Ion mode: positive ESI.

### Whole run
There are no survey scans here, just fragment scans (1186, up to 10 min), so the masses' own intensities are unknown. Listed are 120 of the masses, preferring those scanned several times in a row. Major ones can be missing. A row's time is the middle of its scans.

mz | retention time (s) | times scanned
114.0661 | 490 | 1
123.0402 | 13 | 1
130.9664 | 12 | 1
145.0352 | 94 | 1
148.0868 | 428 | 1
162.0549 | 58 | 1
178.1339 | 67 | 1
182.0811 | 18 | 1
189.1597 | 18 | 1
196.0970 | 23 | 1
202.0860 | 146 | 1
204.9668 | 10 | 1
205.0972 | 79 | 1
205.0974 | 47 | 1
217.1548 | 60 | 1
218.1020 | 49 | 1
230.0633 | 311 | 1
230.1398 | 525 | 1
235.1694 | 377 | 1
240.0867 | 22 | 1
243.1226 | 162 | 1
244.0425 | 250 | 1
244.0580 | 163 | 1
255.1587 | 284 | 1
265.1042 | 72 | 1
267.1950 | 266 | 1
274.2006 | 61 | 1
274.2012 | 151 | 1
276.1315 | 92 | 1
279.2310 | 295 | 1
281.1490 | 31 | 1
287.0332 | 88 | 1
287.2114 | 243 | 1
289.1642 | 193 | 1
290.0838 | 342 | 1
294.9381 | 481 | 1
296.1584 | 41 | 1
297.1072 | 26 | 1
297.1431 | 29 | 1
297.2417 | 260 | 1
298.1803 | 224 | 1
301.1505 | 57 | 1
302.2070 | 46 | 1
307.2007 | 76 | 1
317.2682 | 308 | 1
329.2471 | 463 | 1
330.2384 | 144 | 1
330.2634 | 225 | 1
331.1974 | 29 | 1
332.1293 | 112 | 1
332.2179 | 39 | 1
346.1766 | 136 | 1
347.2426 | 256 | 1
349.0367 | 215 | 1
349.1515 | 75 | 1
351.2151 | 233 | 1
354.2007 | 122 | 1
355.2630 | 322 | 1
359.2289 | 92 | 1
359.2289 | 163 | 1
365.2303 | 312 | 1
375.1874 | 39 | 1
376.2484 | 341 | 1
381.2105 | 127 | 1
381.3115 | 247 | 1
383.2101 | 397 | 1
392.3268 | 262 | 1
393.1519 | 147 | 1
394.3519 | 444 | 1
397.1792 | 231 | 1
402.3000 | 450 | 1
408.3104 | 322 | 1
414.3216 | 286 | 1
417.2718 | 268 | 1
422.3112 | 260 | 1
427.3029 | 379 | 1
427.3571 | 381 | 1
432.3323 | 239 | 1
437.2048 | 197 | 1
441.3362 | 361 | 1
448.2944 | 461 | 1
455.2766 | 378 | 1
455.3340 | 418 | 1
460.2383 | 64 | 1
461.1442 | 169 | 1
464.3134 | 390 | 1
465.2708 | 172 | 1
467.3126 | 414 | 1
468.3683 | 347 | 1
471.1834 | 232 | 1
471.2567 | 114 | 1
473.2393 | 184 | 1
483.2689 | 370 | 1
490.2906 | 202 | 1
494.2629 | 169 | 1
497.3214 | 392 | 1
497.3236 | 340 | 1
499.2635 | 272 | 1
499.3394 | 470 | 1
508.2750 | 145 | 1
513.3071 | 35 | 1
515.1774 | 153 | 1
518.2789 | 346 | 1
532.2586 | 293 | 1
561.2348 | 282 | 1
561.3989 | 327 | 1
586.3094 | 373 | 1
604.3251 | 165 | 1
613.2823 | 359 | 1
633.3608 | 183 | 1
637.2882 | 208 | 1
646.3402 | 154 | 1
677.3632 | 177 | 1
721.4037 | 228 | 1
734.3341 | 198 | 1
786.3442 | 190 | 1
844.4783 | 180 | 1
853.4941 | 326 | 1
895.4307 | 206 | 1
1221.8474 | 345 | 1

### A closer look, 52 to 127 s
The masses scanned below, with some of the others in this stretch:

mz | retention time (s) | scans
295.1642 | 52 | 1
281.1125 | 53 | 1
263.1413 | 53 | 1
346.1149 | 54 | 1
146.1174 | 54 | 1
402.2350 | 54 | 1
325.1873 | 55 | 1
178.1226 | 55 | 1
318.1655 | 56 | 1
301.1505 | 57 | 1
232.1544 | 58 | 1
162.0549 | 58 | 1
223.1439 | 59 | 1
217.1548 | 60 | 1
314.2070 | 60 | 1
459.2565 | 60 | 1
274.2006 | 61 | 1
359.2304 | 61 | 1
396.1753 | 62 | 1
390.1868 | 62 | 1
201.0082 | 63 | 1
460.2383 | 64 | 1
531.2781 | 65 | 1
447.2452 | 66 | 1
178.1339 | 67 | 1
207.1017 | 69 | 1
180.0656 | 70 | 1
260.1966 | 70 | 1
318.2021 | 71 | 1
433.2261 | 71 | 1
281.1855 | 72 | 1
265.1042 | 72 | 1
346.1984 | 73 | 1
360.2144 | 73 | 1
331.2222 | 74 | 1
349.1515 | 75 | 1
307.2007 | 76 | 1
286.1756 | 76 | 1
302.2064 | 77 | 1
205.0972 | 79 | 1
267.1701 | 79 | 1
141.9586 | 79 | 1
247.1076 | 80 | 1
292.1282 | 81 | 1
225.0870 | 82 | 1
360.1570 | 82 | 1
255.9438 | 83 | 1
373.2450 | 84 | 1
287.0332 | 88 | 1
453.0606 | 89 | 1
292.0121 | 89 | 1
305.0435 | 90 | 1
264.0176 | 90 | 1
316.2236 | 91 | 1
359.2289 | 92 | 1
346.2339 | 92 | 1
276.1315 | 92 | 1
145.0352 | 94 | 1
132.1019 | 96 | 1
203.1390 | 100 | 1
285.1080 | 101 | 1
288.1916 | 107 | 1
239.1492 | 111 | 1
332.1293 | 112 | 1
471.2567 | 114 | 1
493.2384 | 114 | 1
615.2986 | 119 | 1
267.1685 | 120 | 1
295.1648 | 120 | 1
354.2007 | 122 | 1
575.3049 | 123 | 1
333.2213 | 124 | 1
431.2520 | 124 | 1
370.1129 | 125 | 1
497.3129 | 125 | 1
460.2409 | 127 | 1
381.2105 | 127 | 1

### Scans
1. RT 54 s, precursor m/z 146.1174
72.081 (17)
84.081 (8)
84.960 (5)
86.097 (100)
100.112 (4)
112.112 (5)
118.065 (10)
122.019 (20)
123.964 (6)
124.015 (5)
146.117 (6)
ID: The ion is C7H16NO2+. Estimated probability 1.00.

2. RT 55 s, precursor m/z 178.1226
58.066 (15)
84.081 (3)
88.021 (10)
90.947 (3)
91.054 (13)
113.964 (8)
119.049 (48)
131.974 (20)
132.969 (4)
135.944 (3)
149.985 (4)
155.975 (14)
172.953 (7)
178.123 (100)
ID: The ion is C11H16NO+. Estimated probability 0.99.

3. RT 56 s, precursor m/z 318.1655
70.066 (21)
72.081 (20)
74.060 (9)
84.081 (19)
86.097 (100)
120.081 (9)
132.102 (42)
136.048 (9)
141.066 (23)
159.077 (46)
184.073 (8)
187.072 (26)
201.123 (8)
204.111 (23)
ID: C13H24N3O6+; most likely C13H23N3O6 as [M+H]+. No structure assigned. Estimated probability 0.94.
Ranked candidates for C13H23N3O6 [M+H]+: Glu-Gly-Leu, CC(C)CC(NC(=O)CNC(=O)C(N)CCC(=O)O)C(=O)O (0.16); Glu-Gly-Ile, CCC(C)C(NC(=O)CNC(=O)C(N)CCC(=O)O)C(=O)O (0.08); something else (0.76)

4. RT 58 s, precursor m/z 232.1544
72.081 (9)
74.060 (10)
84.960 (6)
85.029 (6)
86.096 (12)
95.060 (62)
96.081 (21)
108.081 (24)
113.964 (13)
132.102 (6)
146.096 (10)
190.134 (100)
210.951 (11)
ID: Mass differences fit C6H10O4 to 86.096. Best ion formula, uncertain: C11H22NO4+. Much of the strong signal is not assigned to this ion.

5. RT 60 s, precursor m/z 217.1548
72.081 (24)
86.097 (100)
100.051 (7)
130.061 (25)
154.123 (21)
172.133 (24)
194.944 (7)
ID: C10H21N2O3+; most likely C10H20N2O3 as [M+H]+. No structure assigned. Estimated probability 0.95.

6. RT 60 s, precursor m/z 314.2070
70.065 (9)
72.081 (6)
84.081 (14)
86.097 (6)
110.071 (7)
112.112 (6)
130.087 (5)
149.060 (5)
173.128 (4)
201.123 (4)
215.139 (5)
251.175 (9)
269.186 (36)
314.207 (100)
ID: Best ion formula, uncertain: C15H28N3O4+. Estimated probability 0.54.

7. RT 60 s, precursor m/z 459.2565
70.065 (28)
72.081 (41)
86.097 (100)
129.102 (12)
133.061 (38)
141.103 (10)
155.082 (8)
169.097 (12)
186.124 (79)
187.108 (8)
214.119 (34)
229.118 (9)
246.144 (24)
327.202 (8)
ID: Peaks explained: 186.124 C8H16N3O2+, 86.097 C5H12N+, 72.081 C4H10N+. C19H35N6O7+; most likely C19H34N6O7 as [M+H]+. No structure assigned. Estimated probability 0.99.

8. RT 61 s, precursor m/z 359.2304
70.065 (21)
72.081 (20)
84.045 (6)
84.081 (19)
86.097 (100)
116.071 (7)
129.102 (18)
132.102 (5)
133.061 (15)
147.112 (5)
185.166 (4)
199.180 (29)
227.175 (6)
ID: Fragments: 199.180 C11H23N2O+, 129.102 C6H13N2O+, 86.097 C5H12N+, 84.081 C5H10N+, 72.081 C4H10N+, 70.065 C4H8N+. C16H31N4O5+; most likely C16H30N4O5 as [M+H]+. No structure assigned. Estimated probability 0.95.

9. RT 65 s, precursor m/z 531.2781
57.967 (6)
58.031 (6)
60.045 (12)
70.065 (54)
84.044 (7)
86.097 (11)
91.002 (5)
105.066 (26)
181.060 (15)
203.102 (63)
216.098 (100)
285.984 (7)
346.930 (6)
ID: C22H39N6O9+; most likely C22H38N6O9 as [M+H]+. No structure assigned. Estimated probability 0.91.

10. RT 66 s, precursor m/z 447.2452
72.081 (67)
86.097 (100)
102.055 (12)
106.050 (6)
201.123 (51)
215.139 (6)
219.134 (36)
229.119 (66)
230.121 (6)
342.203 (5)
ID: C19H35N4O8+; most likely C19H34N4O8 as [M+H]+. No structure assigned. Estimated probability 1.00. Class: Polypeptides.
Ranked candidates for C19H34N4O8 [M+H]+: CCC(C)C(NC(=O)C(CCC(=O)O)NC(=O)C(N)C(C)C)C(=O)NC(CO)C(=O)O (in silico) (0.16); something else (0.84)

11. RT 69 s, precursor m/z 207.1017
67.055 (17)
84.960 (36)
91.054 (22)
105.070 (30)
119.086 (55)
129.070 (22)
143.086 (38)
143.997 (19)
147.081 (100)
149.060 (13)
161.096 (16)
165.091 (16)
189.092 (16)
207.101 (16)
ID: The ion is C12H15O3+. Estimated probability 1.00.

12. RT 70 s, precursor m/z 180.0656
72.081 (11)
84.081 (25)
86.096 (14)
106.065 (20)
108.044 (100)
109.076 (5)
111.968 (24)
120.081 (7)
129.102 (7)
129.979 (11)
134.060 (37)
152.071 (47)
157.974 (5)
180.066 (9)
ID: Assigned product ions: 152.071 C8H10NO2+, 108.044 C6H6NO+. The ion is C9H10NO3+. Estimated probability 0.99.
Ranked candidates: 2-[2-formyl-5-(hydroxymethyl)pyrrol-1-yl]propanoic acid, CC(C(=O)O)n1c(C=O)ccc1CO as [M+H-H2O]+ (in silico) (0.08); CC1C(=O)OCc2ccc(C=O)n21 as [M+H]+ (0.04); something else (0.88)

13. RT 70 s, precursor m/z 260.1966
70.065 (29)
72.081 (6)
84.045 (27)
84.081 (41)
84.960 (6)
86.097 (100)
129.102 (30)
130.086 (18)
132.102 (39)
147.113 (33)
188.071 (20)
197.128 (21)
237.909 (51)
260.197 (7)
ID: C12H26N3O3+; most likely C12H25N3O3 as [M+H]+. No structure assigned. Estimated probability 0.94.
Ranked candidates for C12H25N3O3 [M+H]+: isoleucyl-lysine, CCC(C)C(N)C(=O)NC(CCCCN)C(=O)O (0.11); leucyllysine, CC(C)CC(N)C(=O)NC(CCCCN)C(=O)O (0.06); H-Lys-Leu-OH, CC(C)CC(NC(=O)C(N)CCCCN)C(=O)O (0.04); Lysyl-Isoleucine, CCC(C)C(NC(=O)C(N)CCCCN)C(=O)O (0.04); something else (0.75)

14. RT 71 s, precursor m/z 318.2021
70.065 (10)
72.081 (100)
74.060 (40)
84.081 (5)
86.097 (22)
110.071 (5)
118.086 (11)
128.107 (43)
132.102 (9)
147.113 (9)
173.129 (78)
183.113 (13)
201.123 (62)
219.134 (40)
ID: Fragment formulas: 173.129 C8H17N2O2+, 72.081 C4H10N+. C14H28N3O5+; most likely C14H27N3O5 as [M+H]+. No structure assigned. Estimated probability 1.00.
Ranked candidates for C14H27N3O5 [M+H]+: Val-Thr-Val, CC(C)C(N)C(=O)NC(C(=O)NC(C(=O)O)C(C)C)C(C)O (0.49); something else (0.51)

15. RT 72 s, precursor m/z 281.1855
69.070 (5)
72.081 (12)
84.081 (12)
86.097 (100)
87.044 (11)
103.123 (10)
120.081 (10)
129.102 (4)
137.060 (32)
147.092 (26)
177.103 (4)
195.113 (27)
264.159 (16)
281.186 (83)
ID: Assigned ions: 195.113 C10H15N2O2+, 137.060 C8H9O2+, 86.097 C5H12N+. C15H25N2O3+; most likely C15H24N2O3 as [M+H]+. No structure assigned. Estimated probability 0.93.
Ranked candidates for C15H24N2O3 [M+H]+: COc1cc(CCC(=O)NCCCCCN)ccc1O (in silico) (0.19); something else (0.81)

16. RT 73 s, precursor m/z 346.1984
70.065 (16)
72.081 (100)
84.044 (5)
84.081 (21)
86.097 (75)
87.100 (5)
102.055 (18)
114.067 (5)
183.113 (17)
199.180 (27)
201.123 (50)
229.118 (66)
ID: Assigned ions: 229.118 C10H17N2O4+, 201.123 C9H17N2O3+, 86.097 C5H12N+, 72.081 C4H10N+. C15H28N3O6+; most likely C15H27N3O6 as [M+H]+. No structure assigned. Estimated probability 0.98.

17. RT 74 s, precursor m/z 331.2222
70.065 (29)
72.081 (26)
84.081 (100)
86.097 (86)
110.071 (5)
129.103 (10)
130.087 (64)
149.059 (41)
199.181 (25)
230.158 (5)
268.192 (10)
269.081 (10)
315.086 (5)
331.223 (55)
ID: Assigned product ions: 149.059 C9H9O2+, 130.087 C6H12NO2+, 86.097 C5H12N+, 84.081 C5H10N+, 72.081 C4H10N+, 70.065 C4H8N+. C16H31N2O5+; most likely C16H30N2O5 as [M+H]+. No structure assigned. Estimated probability 0.91.
Ranked candidates for C16H30N2O5 [M+H]+: NC(CCCCNC(=O)CCCCCCCCC(=O)O)C(=O)O (in silico) (0.12); NCCCCC(NC(=O)CCCCCCCCC(=O)O)C(=O)O (in silico) (0.07); something else (0.81)

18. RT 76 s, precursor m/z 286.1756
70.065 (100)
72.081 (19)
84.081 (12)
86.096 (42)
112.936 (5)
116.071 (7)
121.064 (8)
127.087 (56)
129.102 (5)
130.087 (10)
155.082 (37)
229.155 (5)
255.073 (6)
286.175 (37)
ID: C13H24N3O4+; most likely C13H23N3O4 as [M+H]+. No structure assigned. Estimated probability 0.99.
Ranked candidates for C13H23N3O4 [M+H]+: Gly-Pro-Ile, CCC(C)C(NC(=O)C1CCCN1C(=O)CN)C(=O)O (0.16); Gly-Pro-Leu, CC(C)CC(NC(=O)C1CCCN1C(=O)CN)C(=O)O (0.10); something else (0.74)

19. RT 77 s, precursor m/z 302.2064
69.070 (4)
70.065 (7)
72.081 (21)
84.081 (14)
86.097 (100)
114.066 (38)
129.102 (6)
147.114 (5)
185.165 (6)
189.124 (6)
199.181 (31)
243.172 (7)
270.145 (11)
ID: Assigned product ions: 199.181 C11H23N2O+, 114.066 C4H8N3O+, 86.097 C5H12N+, 72.081 C4H10N+. C14H28N3O4+; most likely C14H27N3O4 as [M+H]+. No structure assigned. Estimated probability 0.91.

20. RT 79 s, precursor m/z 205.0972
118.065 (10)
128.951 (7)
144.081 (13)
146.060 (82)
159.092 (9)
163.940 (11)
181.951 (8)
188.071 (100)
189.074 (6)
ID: Neutral losses: H3N (ammonia) to 188.071. Putatively Tryptophan (C11H12N2O2, [M+H]+): NC(Cc1c[nH]c2ccccc12)C(=O)O Alternative with the same formula: O=C(O)CNCc1c[nH]c2ccccc12.

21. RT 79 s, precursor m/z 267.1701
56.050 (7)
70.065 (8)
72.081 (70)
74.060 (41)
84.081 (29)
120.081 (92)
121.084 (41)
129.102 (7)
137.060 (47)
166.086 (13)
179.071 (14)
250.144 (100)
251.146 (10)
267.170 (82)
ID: C14H23N2O3+; most likely C14H22N2O3 as [M+H]+. No structure assigned. Estimated probability 0.97. Class: Phenols.
Ranked candidates for C14H22N2O3 [M+H]+: COc1cc(CCC(=O)NCCCCN)ccc1O (0.48); COc1ccc(CCC(=O)NCCCCN)cc1O (in silico) (0.03); something else (0.49)

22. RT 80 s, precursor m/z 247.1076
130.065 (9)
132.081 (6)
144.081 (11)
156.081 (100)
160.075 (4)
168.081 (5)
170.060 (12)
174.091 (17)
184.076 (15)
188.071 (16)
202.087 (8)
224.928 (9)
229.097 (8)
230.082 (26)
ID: C13H15N2O3+; most likely C13H14N2O3 as [M+H]+. No structure assigned. Estimated probability 0.94.
Ranked candidates for C13H14N2O3 [M+H]+: O=C(O)C1Cc2c([nH]c3ccccc23)C(CO)N1 (0.43); 2-amino-5-(1H-indol-3-yl)-4-oxopentanoic acid, NC(CC(=O)Cc1c[nH]c2ccccc12)C(=O)O (0.04); something else (0.53)

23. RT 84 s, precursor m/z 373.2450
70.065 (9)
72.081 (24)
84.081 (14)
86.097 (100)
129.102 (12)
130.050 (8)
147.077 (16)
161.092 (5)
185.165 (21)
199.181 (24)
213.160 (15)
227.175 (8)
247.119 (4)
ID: Assigned ions: 86.097 C5H12N+, 72.081 C4H10N+. C17H33N4O5+; most likely C17H32N4O5 as [M+H]+. No structure assigned. Estimated probability 0.95.
Ranked candidates for C17H32N4O5 [M+H]+: CCC(C)C(NC(=O)C(N)C(C)C)C(=O)NC(C)C(=O)NC(C)C(=O)O (in silico) (0.15); something else (0.85)

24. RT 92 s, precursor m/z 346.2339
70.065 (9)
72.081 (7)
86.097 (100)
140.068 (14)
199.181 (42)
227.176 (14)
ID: C16H32N3O5+; most likely C16H31N3O5 as [M+H]+. No structure assigned. Estimated probability 0.98. Class: Polypeptides.

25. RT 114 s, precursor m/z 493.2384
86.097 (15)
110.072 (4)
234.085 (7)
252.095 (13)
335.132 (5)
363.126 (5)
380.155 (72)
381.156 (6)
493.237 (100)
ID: Assigned ions: 234.085 C9H13N3NaO3+, 110.072 C5H8N3+, 86.097 C5H12N+. C20H34N6NaO7+; most likely C20H34N6O7 as [M+Na]+. No structure assigned. Estimated probability 0.91.
Ranked candidates for C20H34N6O7 [M+Na]+: CCC(C)C(NC(=O)C(CCC(N)=O)NC(=O)C1CCCN1C(=O)C(N)CC(N)=O)C(=O)O (in silico) (0.10); something else (0.90)

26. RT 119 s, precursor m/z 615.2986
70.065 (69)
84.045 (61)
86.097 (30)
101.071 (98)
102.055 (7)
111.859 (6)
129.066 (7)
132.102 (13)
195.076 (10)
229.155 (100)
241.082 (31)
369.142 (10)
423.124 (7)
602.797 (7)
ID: Assigned product ions: 229.155 C11H21N2O3+, 101.071 C4H9N2O+, 70.065 C4H8N+. C26H43N6O11+; most likely C26H42N6O11 as [M+H]+. No structure assigned. Estimated probability 0.92.

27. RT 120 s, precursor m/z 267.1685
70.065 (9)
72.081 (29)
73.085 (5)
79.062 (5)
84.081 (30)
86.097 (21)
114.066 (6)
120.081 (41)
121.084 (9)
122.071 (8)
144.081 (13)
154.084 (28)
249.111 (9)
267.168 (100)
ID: C12H24N2NaO3+; most likely C12H24N2O3 as [M+Na]+. No structure assigned. Estimated probability 0.93. Class: Carboxylic acids and derivatives.
Ranked candidates for C12H24N2O3 [M+Na]+: Leucylleucine, CC(C)CC(N)C(=O)NC(CC(C)C)C(=O)O (0.20); Isoleucylisoleucine, CCC(C)C(N)C(=O)NC(C(=O)O)C(C)CC (0.09); H-Ile-Leu-OH, CCC(C)C(N)C(=O)NC(CC(C)C)C(=O)O (0.07); H-Leu-Ile-OH, CCC(C)C(NC(=O)C(N)CC(C)C)C(=O)O (0.05); something else (0.59)

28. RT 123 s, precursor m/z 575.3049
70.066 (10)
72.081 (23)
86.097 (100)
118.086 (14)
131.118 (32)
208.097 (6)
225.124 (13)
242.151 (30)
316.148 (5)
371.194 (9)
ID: C24H43N6O10+; most likely C24H42N6O10 as [M+H]+. No structure assigned. Estimated probability 0.91.

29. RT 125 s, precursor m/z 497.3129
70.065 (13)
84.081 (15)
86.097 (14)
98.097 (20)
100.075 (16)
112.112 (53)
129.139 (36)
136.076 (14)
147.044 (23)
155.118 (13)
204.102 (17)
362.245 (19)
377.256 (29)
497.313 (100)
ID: C28H41N4O4+; most likely C28H40N4O4 as [M+H]+. No structure assigned. Estimated probability 0.93.
Ranked candidates for C28H40N4O4 [M+H]+: O=C1CC(c2ccc(O)cc2)NCCCNCCCCN(C(=O)CCc2ccc(O)cc2)CCCN1 (in silico) (0.20); something else (0.80)

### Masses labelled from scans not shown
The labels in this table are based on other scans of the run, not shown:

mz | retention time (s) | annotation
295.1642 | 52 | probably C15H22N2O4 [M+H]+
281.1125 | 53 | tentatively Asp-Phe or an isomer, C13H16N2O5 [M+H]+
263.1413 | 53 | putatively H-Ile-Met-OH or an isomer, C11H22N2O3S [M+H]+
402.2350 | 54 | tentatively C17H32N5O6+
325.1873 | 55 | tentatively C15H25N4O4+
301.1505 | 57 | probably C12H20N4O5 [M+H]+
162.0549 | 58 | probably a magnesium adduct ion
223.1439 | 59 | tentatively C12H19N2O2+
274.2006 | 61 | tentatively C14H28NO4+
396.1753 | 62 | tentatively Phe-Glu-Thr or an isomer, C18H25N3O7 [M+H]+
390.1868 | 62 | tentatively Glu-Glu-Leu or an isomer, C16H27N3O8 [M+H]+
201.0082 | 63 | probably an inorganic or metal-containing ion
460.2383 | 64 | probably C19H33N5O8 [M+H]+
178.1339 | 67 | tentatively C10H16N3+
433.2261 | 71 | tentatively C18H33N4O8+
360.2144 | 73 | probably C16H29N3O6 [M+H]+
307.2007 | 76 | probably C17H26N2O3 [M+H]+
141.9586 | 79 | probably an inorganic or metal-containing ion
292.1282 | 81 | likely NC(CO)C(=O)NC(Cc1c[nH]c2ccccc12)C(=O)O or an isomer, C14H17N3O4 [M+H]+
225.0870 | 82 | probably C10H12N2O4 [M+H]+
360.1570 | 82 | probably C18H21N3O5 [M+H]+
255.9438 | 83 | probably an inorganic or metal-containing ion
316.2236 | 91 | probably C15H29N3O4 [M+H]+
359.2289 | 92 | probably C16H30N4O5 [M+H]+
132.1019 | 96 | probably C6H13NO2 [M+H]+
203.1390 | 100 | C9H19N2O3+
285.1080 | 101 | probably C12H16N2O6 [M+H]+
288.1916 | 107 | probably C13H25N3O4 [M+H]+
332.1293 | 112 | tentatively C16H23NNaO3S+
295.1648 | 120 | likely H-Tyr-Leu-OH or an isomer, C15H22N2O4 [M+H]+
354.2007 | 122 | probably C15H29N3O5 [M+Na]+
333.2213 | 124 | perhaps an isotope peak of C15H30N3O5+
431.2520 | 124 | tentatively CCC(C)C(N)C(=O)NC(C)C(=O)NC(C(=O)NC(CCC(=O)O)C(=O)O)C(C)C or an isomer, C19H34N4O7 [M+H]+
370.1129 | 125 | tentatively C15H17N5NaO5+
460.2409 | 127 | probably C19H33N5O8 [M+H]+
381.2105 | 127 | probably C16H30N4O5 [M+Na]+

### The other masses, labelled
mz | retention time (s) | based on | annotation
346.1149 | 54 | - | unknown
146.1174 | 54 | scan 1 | C7H16NO2+
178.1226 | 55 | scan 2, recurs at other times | C11H16NO+ (perhaps background, or a peak's tail)
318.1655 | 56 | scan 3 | probably C13H23N3O6 [M+H]+
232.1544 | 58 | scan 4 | tentatively C11H22NO4+ (the spectrum may be mixed)
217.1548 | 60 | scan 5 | probably C10H20N2O3 [M+H]+
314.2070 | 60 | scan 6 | tentatively C15H28N3O4+
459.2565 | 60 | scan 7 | probably C19H34N6O7 [M+H]+
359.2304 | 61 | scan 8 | probably C16H30N4O5 [M+H]+
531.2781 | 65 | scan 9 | probably C22H38N6O9 [M+H]+
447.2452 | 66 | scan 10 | probably C19H34N4O8 [M+H]+
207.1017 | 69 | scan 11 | C12H15O3+
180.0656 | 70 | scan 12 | C9H10NO3+
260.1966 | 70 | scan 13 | probably C12H25N3O3 [M+H]+
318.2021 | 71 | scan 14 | probably C14H27N3O5 [M+H]+
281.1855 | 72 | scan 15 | probably C15H24N2O3 [M+H]+
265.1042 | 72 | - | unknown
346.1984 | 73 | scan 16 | probably C15H27N3O6 [M+H]+
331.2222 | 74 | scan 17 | probably C16H30N2O5 [M+H]+
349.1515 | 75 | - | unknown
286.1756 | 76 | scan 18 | probably C13H23N3O4 [M+H]+
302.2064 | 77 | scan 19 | probably C14H27N3O4 [M+H]+
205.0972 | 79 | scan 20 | putatively Tryptophan or an isomer, C11H12N2O2 [M+H]+
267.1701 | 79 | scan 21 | probably C14H22N2O3 [M+H]+
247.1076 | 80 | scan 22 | probably C13H14N2O3 [M+H]+
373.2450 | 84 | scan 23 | probably C17H32N4O5 [M+H]+
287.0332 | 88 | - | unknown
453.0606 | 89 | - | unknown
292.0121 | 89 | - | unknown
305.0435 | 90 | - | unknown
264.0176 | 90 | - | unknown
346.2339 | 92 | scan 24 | probably C16H31N3O5 [M+H]+
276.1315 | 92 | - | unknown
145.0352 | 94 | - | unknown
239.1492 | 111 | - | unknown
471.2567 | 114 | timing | probably [M+H]+ of the molecule that gives 493.2384 (C20H34N6O7)
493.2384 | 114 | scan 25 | probably C20H34N6O7 [M+Na]+
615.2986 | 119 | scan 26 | probably C26H42N6O11 [M+H]+
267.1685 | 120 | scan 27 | probably C12H24N2O3 [M+Na]+
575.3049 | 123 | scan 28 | probably C24H42N6O10 [M+H]+
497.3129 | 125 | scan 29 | probably C28H40N4O4 [M+H]+

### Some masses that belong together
- At 114 s, 2 masses probably come from one molecule, C20H34N6O7: 493.2384 [M+Na]+ and 471.2567 [M+H]+.